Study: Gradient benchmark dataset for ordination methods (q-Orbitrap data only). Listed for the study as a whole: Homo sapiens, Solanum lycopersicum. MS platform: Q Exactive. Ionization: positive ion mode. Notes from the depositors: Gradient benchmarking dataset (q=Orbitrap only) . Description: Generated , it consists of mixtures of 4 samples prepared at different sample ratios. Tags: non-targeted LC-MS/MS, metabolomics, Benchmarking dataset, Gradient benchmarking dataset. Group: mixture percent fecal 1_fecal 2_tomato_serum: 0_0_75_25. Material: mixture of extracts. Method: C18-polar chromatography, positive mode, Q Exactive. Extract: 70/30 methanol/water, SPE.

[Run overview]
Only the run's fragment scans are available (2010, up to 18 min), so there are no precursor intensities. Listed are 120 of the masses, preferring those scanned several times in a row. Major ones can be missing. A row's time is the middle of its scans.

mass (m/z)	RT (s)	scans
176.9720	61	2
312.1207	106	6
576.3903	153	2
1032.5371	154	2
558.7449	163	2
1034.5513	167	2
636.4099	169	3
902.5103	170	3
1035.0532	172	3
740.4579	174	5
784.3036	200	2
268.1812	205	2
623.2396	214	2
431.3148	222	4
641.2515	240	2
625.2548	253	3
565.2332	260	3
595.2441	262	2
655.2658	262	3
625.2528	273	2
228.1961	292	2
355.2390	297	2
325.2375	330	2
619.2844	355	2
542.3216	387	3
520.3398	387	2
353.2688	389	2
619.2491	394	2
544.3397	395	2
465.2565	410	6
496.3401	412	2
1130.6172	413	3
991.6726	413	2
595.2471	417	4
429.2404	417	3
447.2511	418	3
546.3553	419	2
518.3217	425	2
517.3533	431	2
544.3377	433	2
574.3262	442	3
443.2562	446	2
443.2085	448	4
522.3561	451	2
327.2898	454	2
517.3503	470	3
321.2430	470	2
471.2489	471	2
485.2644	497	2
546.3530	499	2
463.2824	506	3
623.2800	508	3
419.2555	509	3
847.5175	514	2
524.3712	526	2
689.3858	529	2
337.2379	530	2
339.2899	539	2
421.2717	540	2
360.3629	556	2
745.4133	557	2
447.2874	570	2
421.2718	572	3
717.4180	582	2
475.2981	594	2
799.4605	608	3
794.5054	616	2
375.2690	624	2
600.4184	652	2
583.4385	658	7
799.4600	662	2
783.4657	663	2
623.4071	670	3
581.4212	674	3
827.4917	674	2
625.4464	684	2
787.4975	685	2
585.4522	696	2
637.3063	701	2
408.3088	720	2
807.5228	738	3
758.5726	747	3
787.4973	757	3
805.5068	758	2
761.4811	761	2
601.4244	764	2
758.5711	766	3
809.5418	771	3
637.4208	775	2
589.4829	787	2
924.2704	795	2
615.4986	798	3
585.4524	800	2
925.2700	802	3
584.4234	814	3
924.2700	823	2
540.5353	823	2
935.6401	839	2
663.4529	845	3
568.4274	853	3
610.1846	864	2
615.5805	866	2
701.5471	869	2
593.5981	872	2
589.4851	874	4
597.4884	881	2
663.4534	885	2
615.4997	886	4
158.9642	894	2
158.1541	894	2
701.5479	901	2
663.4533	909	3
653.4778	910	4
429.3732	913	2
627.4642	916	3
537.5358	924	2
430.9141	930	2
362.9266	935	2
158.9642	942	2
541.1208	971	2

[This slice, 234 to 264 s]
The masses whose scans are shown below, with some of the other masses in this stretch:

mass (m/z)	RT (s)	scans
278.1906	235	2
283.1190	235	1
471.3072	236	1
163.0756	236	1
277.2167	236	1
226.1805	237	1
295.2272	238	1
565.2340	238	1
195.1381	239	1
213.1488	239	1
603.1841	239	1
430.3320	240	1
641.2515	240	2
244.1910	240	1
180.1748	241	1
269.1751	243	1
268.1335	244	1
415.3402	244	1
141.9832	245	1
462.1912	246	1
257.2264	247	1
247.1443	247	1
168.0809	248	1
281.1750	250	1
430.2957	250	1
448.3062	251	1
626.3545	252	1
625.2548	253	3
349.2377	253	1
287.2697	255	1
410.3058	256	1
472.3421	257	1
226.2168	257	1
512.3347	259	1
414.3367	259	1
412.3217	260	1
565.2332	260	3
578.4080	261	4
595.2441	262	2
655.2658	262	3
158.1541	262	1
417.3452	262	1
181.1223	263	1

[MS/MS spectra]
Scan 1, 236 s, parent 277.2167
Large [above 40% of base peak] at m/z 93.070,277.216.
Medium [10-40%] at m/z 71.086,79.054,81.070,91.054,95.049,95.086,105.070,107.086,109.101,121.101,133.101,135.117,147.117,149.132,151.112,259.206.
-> Composition C18H29O2+; not identified further. Estimated probability 1.00.
Assigned peaks: m/z 277.216 C18H29O2+ (precursor); m/z 259.206 C18H27O+; m/z 151.112 C10H15O+; m/z 149.132 C11H17+; m/z 147.117 C11H15+; m/z 135.117 C10H15+; m/z 133.101 C10H13+; m/z 109.101 C8H13+; m/z 107.086 C8H11+; m/z 105.070 C8H9+; m/z 95.086 C7H11+; m/z 95.049 C6H7O+; m/z 93.070 C7H9+; m/z 91.054 C7H7+; m/z 81.070 C6H9+; m/z 79.054 C6H7+; m/z 71.086 C5H11+

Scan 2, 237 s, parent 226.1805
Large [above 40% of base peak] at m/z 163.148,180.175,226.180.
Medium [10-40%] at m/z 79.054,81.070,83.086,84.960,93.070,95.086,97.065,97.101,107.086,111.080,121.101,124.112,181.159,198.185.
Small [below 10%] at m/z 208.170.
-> Level 3: related to the [M+H-H2O]+ ion of Brassylic acid, O=C(O)CCCCCCCCCCCC(=O)O, with +HN -O (-0.9840 Da). Ion formula C13H24NO2+. Suggests O replaced by NH (such as acid to amide). The scaffold is a hypothesis.
Assigned peaks: m/z 226.180 C13H24NO2+ (precursor); m/z 208.170 C13H22NO+; m/z 181.159 C12H21O+; m/z 180.175 C12H22N+; m/z 163.148 C12H19+; m/z 124.112 C8H14N+; m/z 111.080 C7H11O+; m/z 107.086 C8H11+; m/z 97.101 C7H13+; m/z 97.065 C6H9O+; m/z 95.086 C7H11+; m/z 93.070 C7H9+; m/z 83.086 C6H11+; m/z 81.070 C6H9+; m/z 79.054 C6H7+

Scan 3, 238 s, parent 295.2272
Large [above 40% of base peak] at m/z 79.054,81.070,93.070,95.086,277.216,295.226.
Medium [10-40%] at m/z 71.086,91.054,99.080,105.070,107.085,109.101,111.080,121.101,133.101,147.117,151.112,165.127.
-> Composition C18H31O3+; not identified further. Estimated probability 1.00.
Assigned peaks: m/z 295.226 C18H31O3+ (precursor); m/z 277.216 C18H29O2+; m/z 165.127 C11H17O+; m/z 151.112 C10H15O+; m/z 147.117 C11H15+; m/z 133.101 C10H13+; m/z 111.080 C7H11O+; m/z 109.101 C8H13+; m/z 107.085 C8H11+; m/z 105.070 C8H9+; m/z 99.080 C6H11O+; m/z 95.086 C7H11+; m/z 93.070 C7H9+; m/z 91.054 C7H7+; m/z 81.070 C6H9+; m/z 79.054 C6H7+; m/z 71.086 C5H11+

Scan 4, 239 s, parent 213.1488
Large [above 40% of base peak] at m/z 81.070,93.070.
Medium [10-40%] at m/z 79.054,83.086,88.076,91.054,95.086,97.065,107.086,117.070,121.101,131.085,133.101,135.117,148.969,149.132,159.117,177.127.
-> Composition C12H21O3+; not identified further. Estimated probability 1.00.
Assigned peaks: m/z 177.127 C12H17O+; m/z 159.117 C12H15+; m/z 149.132 C11H17+; m/z 135.117 C10H15+; m/z 133.101 C10H13+; m/z 131.085 C10H11+; m/z 117.070 C9H9+; m/z 107.086 C8H11+; m/z 97.065 C6H9O+; m/z 95.086 C7H11+; m/z 93.070 C7H9+; m/z 91.054 C7H7+; m/z 83.086 C6H11+; m/z 81.070 C6H9+; m/z 79.054 C6H7+

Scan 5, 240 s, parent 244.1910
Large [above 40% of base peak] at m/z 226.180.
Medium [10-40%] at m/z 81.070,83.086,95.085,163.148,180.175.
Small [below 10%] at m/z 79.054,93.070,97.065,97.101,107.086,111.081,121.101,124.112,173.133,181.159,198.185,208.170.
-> C13H26NO3+; most likely C13H25NO3 as [M+H]+. No structure assigned. Estimated probability 0.98.
Assigned peaks: m/z 226.180 C13H24NO2+; m/z 208.170 C13H22NO+; m/z 198.185 C12H24NO+; m/z 181.159 C12H21O+; m/z 180.175 C12H22N+; m/z 173.133 C13H17+; m/z 163.148 C12H19+; m/z 107.086 C8H11+; m/z 97.101 C7H13+; m/z 95.085 C7H11+; m/z 93.070 C7H9+; m/z 83.086 C6H11+; m/z 81.070 C6H9+
Possible structures for C13H25NO3 [M+H]+ (probability): 13-amino-13-oxotridecanoic acid, NC(=O)CCCCCCCCCCCC(=O)O (in silico) 21%; not listed 79%

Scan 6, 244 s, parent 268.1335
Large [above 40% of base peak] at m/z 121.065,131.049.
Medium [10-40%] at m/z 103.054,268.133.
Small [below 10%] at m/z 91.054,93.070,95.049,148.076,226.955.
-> Composition C17H18NO2+; not identified further. Estimated probability 1.00. Likely class: Cinnamic acids and derivatives.
Assigned peaks: m/z 268.133 C17H18NO2+ (precursor); m/z 131.049 C9H7O+; m/z 121.065 C8H9O+; m/z 103.054 C8H7+

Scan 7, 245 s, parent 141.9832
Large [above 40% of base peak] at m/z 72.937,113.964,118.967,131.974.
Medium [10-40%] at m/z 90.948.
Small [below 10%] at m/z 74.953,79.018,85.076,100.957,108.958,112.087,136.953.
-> Reads as inorganic or metal-containing ion. Estimated probability 0.80.

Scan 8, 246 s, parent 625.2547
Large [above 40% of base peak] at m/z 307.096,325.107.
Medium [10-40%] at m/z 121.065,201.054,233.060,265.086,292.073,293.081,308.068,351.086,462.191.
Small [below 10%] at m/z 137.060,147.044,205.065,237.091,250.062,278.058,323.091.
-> Likely Grossamide or its isomer, COc1cc(C2Oc3c(OC)cc(C=CC(=O)NCCc4ccc(O)cc4)cc3C2C(=O)NCCc2ccc(O)cc2)ccc1O or a close isomer (C36H36N2O8, [M+H]+). Estimated probability 0.83. Likely class: 2-arylbenzofuran flavonoids.
Assigned peaks: m/z 462.191 C27H28NO6+; m/z 351.086 C20H15O6+; m/z 325.107 C19H17O5+; m/z 323.091 C19H15O5+; m/z 308.068 C18H12O5+•; m/z 307.096 C19H15O4+; m/z 293.081 C18H13O4+; m/z 292.073 C18H12O4+•; m/z 265.086 C17H13O3+; m/z 237.091 C16H13O2+; m/z 233.060 C16H9O2+; m/z 205.065 C15H9O+; m/z 201.054 C12H9O3+; m/z 147.044 C9H7O2+; m/z 137.060 C8H9O2+; m/z 121.065 C8H9O+
Possible structures for C36H36N2O8 [M+H]+ (probability): Grossamide or its isomer, COc1cc(C2Oc3c(OC)cc(C=CC(=O)NCCc4ccc(O)cc4)cc3C2C(=O)NCCc2ccc(O)cc2)ccc1O 18%; COc1cc(C=C(C(=O)NCCc2ccc(O)cc2)C(=Cc2ccc(O)c(OC)c2)C(=O)NCCc2ccc(O)cc2)ccc1O 5%; COc1cc(O)cc(C2Oc3c(OC)cc(C=CC(=O)NCCc4ccc(O)cc4)cc3C2C(=O)NCCc2ccc(O)cc2)c1 3%; not listed 74%

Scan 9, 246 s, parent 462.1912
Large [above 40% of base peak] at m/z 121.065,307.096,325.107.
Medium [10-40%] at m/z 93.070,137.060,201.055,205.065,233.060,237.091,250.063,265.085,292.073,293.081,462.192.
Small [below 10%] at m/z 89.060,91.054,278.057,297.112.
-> Composition C27H28NO6+; not identified further. Estimated probability 0.99.
Assigned peaks: m/z 462.192 C27H28NO6+ (precursor); m/z 325.107 C19H17O5+; m/z 307.096 C19H15O4+; m/z 297.112 C18H17O4+; m/z 293.081 C18H13O4+; m/z 292.073 C18H12O4+•; m/z 265.085 C17H13O3+; m/z 250.063 C16H10O3+•; m/z 237.091 C16H13O2+; m/z 233.060 C16H9O2+; m/z 205.065 C15H9O+; m/z 201.055 C12H9O3+; m/z 137.060 C8H9O2+; m/z 121.065 C8H9O+; m/z 93.070 C7H9+; m/z 91.054 C7H7+

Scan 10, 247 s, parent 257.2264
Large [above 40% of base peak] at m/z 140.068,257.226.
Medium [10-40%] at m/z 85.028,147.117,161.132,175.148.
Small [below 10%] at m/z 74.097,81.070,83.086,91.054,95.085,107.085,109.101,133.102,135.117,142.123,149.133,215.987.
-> Composition C19H29+; not identified further. This scan alone may not settle the call. Some main peaks are unassigned, so the spectrum may be mixed.

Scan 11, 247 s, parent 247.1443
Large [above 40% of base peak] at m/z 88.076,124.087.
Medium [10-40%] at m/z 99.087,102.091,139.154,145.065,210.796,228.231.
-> Tentative composition C14H19N2O2+.

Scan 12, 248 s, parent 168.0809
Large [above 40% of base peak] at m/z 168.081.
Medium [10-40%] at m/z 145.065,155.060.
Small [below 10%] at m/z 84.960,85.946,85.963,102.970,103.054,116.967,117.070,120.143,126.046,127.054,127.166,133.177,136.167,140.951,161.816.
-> Fragments with one fitting formula: 127.054 C10H7+. No formula scored well. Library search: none.

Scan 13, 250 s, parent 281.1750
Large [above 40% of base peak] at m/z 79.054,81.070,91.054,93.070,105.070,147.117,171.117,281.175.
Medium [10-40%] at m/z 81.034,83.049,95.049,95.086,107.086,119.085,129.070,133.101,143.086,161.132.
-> Composition C16H25O4+; not identified further. Estimated probability 1.00.
Assigned peaks: m/z 281.175 C16H25O4+ (precursor); m/z 171.117 C13H15+; m/z 161.132 C12H17+; m/z 147.117 C11H15+; m/z 143.086 C11H11+; m/z 133.101 C10H13+; m/z 129.070 C10H9+; m/z 119.085 C9H11+; m/z 107.086 C8H11+; m/z 105.070 C8H9+; m/z 95.086 C7H11+; m/z 95.049 C6H7O+; m/z 93.070 C7H9+; m/z 91.054 C7H7+; m/z 83.049 C5H7O+; m/z 81.070 C6H9+; m/z 81.034 C5H5O+; m/z 79.054 C6H7+

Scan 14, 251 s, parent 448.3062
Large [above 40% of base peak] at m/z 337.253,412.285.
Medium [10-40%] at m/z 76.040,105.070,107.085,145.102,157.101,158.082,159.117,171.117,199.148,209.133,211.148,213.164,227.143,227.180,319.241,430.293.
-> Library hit: glycocholic acid; C26H43NO6; [M+H-H2O]+; CC(CCC(=O)NCC(=O)O)C1CCC2C3C(O)CC4CC(O)CCC4(C)C3CC(O)C12C.
Assigned peaks: m/z 412.285 C26H38NO3+; m/z 337.253 C24H33O+; m/z 319.241 C24H31+; m/z 227.180 C17H23+; m/z 227.143 C16H19O+; m/z 213.164 C16H21+; m/z 211.148 C16H19+; m/z 209.133 C16H17+; m/z 199.148 C15H19+; m/z 171.117 C13H15+; m/z 159.117 C12H15+; m/z 158.082 C7H12NO3+ (*C(C)CCC(=O)NCC(=O)O); m/z 157.101 C12H13+; m/z 145.102 C11H13+; m/z 107.085 C8H11+; m/z 105.070 C8H9+; m/z 76.040 C2H6NO2+

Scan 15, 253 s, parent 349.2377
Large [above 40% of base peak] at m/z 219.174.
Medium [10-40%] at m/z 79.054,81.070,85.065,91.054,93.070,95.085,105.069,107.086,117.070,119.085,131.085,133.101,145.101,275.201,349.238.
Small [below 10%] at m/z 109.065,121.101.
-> Composition C21H33O4+; not identified further. Estimated probability 0.98.
Assigned peaks: m/z 349.238 C21H33O4+ (precursor); m/z 275.201 C18H27O2+; m/z 219.174 C15H23O+; m/z 145.101 C11H13+; m/z 133.101 C10H13+; m/z 131.085 C10H11+; m/z 119.085 C9H11+; m/z 117.070 C9H9+; m/z 109.065 C7H9O+; m/z 107.086 C8H11+; m/z 105.069 C8H9+; m/z 95.085 C7H11+; m/z 93.070 C7H9+; m/z 91.054 C7H7+; m/z 85.065 C5H9O+; m/z 81.070 C6H9+; m/z 79.054 C6H7+

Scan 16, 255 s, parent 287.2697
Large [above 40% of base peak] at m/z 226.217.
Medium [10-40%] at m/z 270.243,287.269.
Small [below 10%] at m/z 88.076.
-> C16H35N2O2+; most likely C16H34N2O2 as [M+H]+. No structure assigned. Estimated probability 0.99.
Assigned peaks: m/z 287.269 C16H35N2O2+ (precursor); m/z 270.243 C16H32NO2+; m/z 226.217 C14H28NO+
Possible structures for C16H34N2O2 [M+H]+ (probability): N-[2-(2-hydroxyethylamino)ethyl]dodecanamide, CCCCCCCCCCCC(=O)NCCNCCO 23%; not listed 77%

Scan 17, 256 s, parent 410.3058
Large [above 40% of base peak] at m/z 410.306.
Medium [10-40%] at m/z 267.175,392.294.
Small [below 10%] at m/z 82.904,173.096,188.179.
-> Composition C27H40NO2+; not identified further. Estimated probability 1.00.
Assigned peaks: m/z 410.306 C27H40NO2+ (precursor); m/z 392.294 C27H38NO+; m/z 267.175 C19H23O+; m/z 173.096 C12H13O+
Possible structures for C27H39NO2 [M+H]+ (probability): CC1CCC2(NC1)OC1CC3C4CCC5=CC(=O)C=CC5(C)C4CCC3(C)C1C2C 12%; not listed 88%

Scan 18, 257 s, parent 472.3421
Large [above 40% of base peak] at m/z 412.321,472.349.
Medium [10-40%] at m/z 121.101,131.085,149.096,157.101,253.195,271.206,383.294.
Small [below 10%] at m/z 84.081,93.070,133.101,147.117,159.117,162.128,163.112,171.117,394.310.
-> Composition C29H46NO4+; not identified further. Estimated probability 1.00. Likely class: Steroids and steroid derivatives.
Assigned peaks: m/z 412.321 C27H42NO2+; m/z 394.310 C27H40NO+; m/z 383.294 C26H39O2+; m/z 271.206 C19H27O+; m/z 253.195 C19H25+; m/z 171.117 C13H15+; m/z 163.112 C11H15O+; m/z 162.128 C11H16N+; m/z 159.117 C12H15+; m/z 157.101 C12H13+; m/z 149.096 C10H13O+; m/z 147.117 C11H15+; m/z 133.101 C10H13+; m/z 131.085 C10H11+; m/z 93.070 C7H9+; m/z 84.081 C5H10N+

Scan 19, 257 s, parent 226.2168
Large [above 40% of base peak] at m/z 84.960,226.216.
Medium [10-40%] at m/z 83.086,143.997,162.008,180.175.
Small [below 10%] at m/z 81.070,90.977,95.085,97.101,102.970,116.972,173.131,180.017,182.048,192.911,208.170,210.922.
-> Tentative composition C14H28NO+. This spectrum alone may not be enough to confirm it.

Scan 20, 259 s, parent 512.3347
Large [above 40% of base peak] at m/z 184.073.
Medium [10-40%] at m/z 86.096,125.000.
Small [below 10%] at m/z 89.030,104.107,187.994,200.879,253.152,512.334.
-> Composition C24H51NO8P+; not identified further. Estimated probability 0.98. Likely class: Glycerophospholipids.
Assigned peaks: m/z 512.334 C24H51NO8P+ (precursor); m/z 184.073 C5H15NO4P+; m/z 125.000 C2H6O4P+; m/z 86.096 C5H12N+

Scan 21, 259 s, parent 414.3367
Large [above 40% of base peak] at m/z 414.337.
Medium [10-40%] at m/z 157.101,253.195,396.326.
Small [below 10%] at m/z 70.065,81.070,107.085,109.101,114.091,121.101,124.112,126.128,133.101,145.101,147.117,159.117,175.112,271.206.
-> [M+H]+, C27H43NO2, CC1CCC2(NC1)OC1CC3C4CC=C5CC(O)CCC5(C)C4CCC3(C)C1C2C, Solasodine [level 2] Regioisomers cannot be ruled out by MS2. (Steroids and steroid derivatives).
Assigned peaks: m/z 414.337 C27H44NO2+ (precursor); m/z 396.326 C27H42NO+; m/z 271.206 C19H27O+; m/z 253.195 C19H25+; m/z 175.112 C12H15O+; m/z 159.117 C12H15+; m/z 157.101 C12H13+; m/z 147.117 C11H15+; m/z 145.101 C11H13+; m/z 133.101 C10H13+; m/z 126.128 C8H16N+; m/z 124.112 C8H14N+; m/z 114.091 C6H12NO+; m/z 109.101 C8H13+; m/z 107.085 C8H11+; m/z 81.070 C6H9+; m/z 70.065 C4H8N+

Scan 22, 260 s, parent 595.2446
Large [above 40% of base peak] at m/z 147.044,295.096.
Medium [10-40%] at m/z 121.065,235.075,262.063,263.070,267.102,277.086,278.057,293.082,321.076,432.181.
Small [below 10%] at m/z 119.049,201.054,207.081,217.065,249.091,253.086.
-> C35H35N2O7+; most likely C35H34N2O7 as [M+H]+. No structure assigned. Estimated probability 0.97. Likely class: 2-arylbenzofuran flavonoids.
Assigned peaks: m/z 432.181 C26H26NO5+; m/z 321.076 C19H13O5+; m/z 295.096 C18H15O4+; m/z 293.082 C18H13O4+; m/z 278.057 C17H10O4+•; m/z 277.086 C18H13O3+; m/z 267.102 C17H15O3+; m/z 263.070 C17H11O3+; m/z 262.063 C17H10O3+•; m/z 253.086 C16H13O3+; m/z 249.091 C17H13O2+; m/z 235.075 C16H11O2+; m/z 217.065 C16H9O+; m/z 207.081 C15H11O+; m/z 201.054 C12H9O3+; m/z 147.044 C9H7O2+; m/z 121.065 C8H9O+; m/z 119.049 C8H7O+

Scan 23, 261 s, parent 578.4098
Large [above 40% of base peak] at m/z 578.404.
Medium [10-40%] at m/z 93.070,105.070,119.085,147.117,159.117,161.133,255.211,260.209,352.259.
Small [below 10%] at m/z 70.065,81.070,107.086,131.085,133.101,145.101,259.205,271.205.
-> Fragments with one fitting formula: 161.133 C12H17+, 159.117 C12H15+, 147.117 C11H15+, 145.101 C11H13+, 133.101 C10H13+, 131.085 C10H11+, 119.085 C9H11+, 107.086 C8H11+, 105.070 C8H9+, 93.070 C7H9+, 81.070 C6H9+, 70.065 C4H8N+. No formula scored well. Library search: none.

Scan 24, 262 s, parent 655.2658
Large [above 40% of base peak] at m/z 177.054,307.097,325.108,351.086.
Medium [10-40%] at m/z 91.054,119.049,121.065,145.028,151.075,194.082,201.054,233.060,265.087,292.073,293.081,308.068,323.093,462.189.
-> C37H39N2O9+; most likely C37H38N2O9 as [M+H]+. No structure assigned. Estimated probability 0.99. Likely class: 2-arylbenzofuran flavonoids.
Assigned peaks: m/z 462.189 C24H30O9+•; m/z 351.086 C20H15O6+; m/z 325.108 C19H17O5+; m/z 308.068 C18H12O5+•; m/z 307.097 C19H15O4+; m/z 293.081 C18H13O4+; m/z 292.073 C18H12O4+•; m/z 265.087 C17H13O3+; m/z 233.060 C16H9O2+; m/z 201.054 C12H9O3+; m/z 194.082 C10H12NO3+; m/z 177.054 C10H9O3+; m/z 151.075 C9H11O2+; m/z 145.028 C9H5O2+; m/z 121.065 C8H9O+; m/z 119.049 C8H7O+; m/z 91.054 C7H7+
Possible structures for C37H38N2O9 [M+H]+ (probability): COc1cc(CCNC(=O)C=Cc2cc(OC)c3c(c2)C(C(=O)NCCc2ccc(O)cc2)C(c2ccc(O)c(OC)c2)O3)ccc1O (in silico) 6%; COc1cc(CCNC(=O)C2c3cc(C=CC(=O)NCCc4ccc(O)cc4)cc(OC)c3OC2c2ccc(O)c(OC)c2)ccc1O (in silico) 4%; not listed 90%

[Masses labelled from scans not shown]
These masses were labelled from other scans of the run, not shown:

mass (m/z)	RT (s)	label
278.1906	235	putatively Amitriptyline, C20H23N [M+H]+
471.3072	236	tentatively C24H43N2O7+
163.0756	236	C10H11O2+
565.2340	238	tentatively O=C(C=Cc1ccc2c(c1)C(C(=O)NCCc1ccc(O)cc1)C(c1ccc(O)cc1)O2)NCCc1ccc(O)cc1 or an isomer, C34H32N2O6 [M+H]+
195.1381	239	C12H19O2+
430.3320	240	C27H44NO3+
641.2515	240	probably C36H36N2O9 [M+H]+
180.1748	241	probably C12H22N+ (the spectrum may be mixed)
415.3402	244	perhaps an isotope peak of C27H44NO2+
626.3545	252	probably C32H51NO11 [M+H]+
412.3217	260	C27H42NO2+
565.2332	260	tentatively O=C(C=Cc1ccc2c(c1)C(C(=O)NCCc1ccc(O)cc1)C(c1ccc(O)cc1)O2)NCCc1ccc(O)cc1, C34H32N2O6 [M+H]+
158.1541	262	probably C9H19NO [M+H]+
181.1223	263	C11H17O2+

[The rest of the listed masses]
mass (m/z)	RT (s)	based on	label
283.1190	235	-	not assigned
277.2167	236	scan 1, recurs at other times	C18H29O2+ (perhaps background, or a peak's tail)
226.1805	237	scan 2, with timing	probably [M+H-H2O]+ of the molecule that gives 244.1910 (C13H25NO3)
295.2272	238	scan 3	C18H31O3+
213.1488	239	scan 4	C12H21O3+
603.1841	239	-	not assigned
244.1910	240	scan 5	probably C13H25NO3 [M+H]+
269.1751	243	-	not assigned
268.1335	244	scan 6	C17H18NO2+
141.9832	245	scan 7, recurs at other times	probably an inorganic or metal-containing ion (perhaps background, or a peak's tail)
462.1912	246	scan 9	C27H28NO6+
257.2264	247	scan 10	probably C19H29+ (the spectrum may be mixed)
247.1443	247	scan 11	tentatively C14H19N2O2+
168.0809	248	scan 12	not assigned
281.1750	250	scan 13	C16H25O4+
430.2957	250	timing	probably [M+H-2H2O]+ of the molecule that gives 448.3062 (putatively glycocholic acid)
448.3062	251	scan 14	putatively glycocholic acid, C26H43NO6 [M+H-H2O]+
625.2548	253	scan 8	likely Grossamide or its isomer, C36H36N2O8 [M+H]+
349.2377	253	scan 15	C21H33O4+
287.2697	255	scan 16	probably C16H34N2O2 [M+H]+
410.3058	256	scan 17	C27H40NO2+
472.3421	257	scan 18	C29H46NO4+
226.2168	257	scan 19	tentatively C14H28NO+
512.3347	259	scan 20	C24H51NO8P+
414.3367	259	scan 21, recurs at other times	putatively Solasodine, C27H43NO2 [M+H]+ (perhaps background, or a peak's tail)
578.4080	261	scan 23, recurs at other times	not assigned (perhaps background, or a peak's tail)
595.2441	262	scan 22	probably C35H34N2O7 [M+H]+
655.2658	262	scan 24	probably C37H38N2O9 [M+H]+
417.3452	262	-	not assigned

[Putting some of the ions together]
- At 240 s, 2 masses probably come from one molecule, C13H25NO3: 244.1910 [M+H]+ and 226.1805 [M+H-H2O]+.
- At 251 s, 2 masses probably come from one molecule, putatively glycocholic acid (C26H43NO6): 448.3062 [M+H-H2O]+ and 430.2957 [M+H-2H2O]+.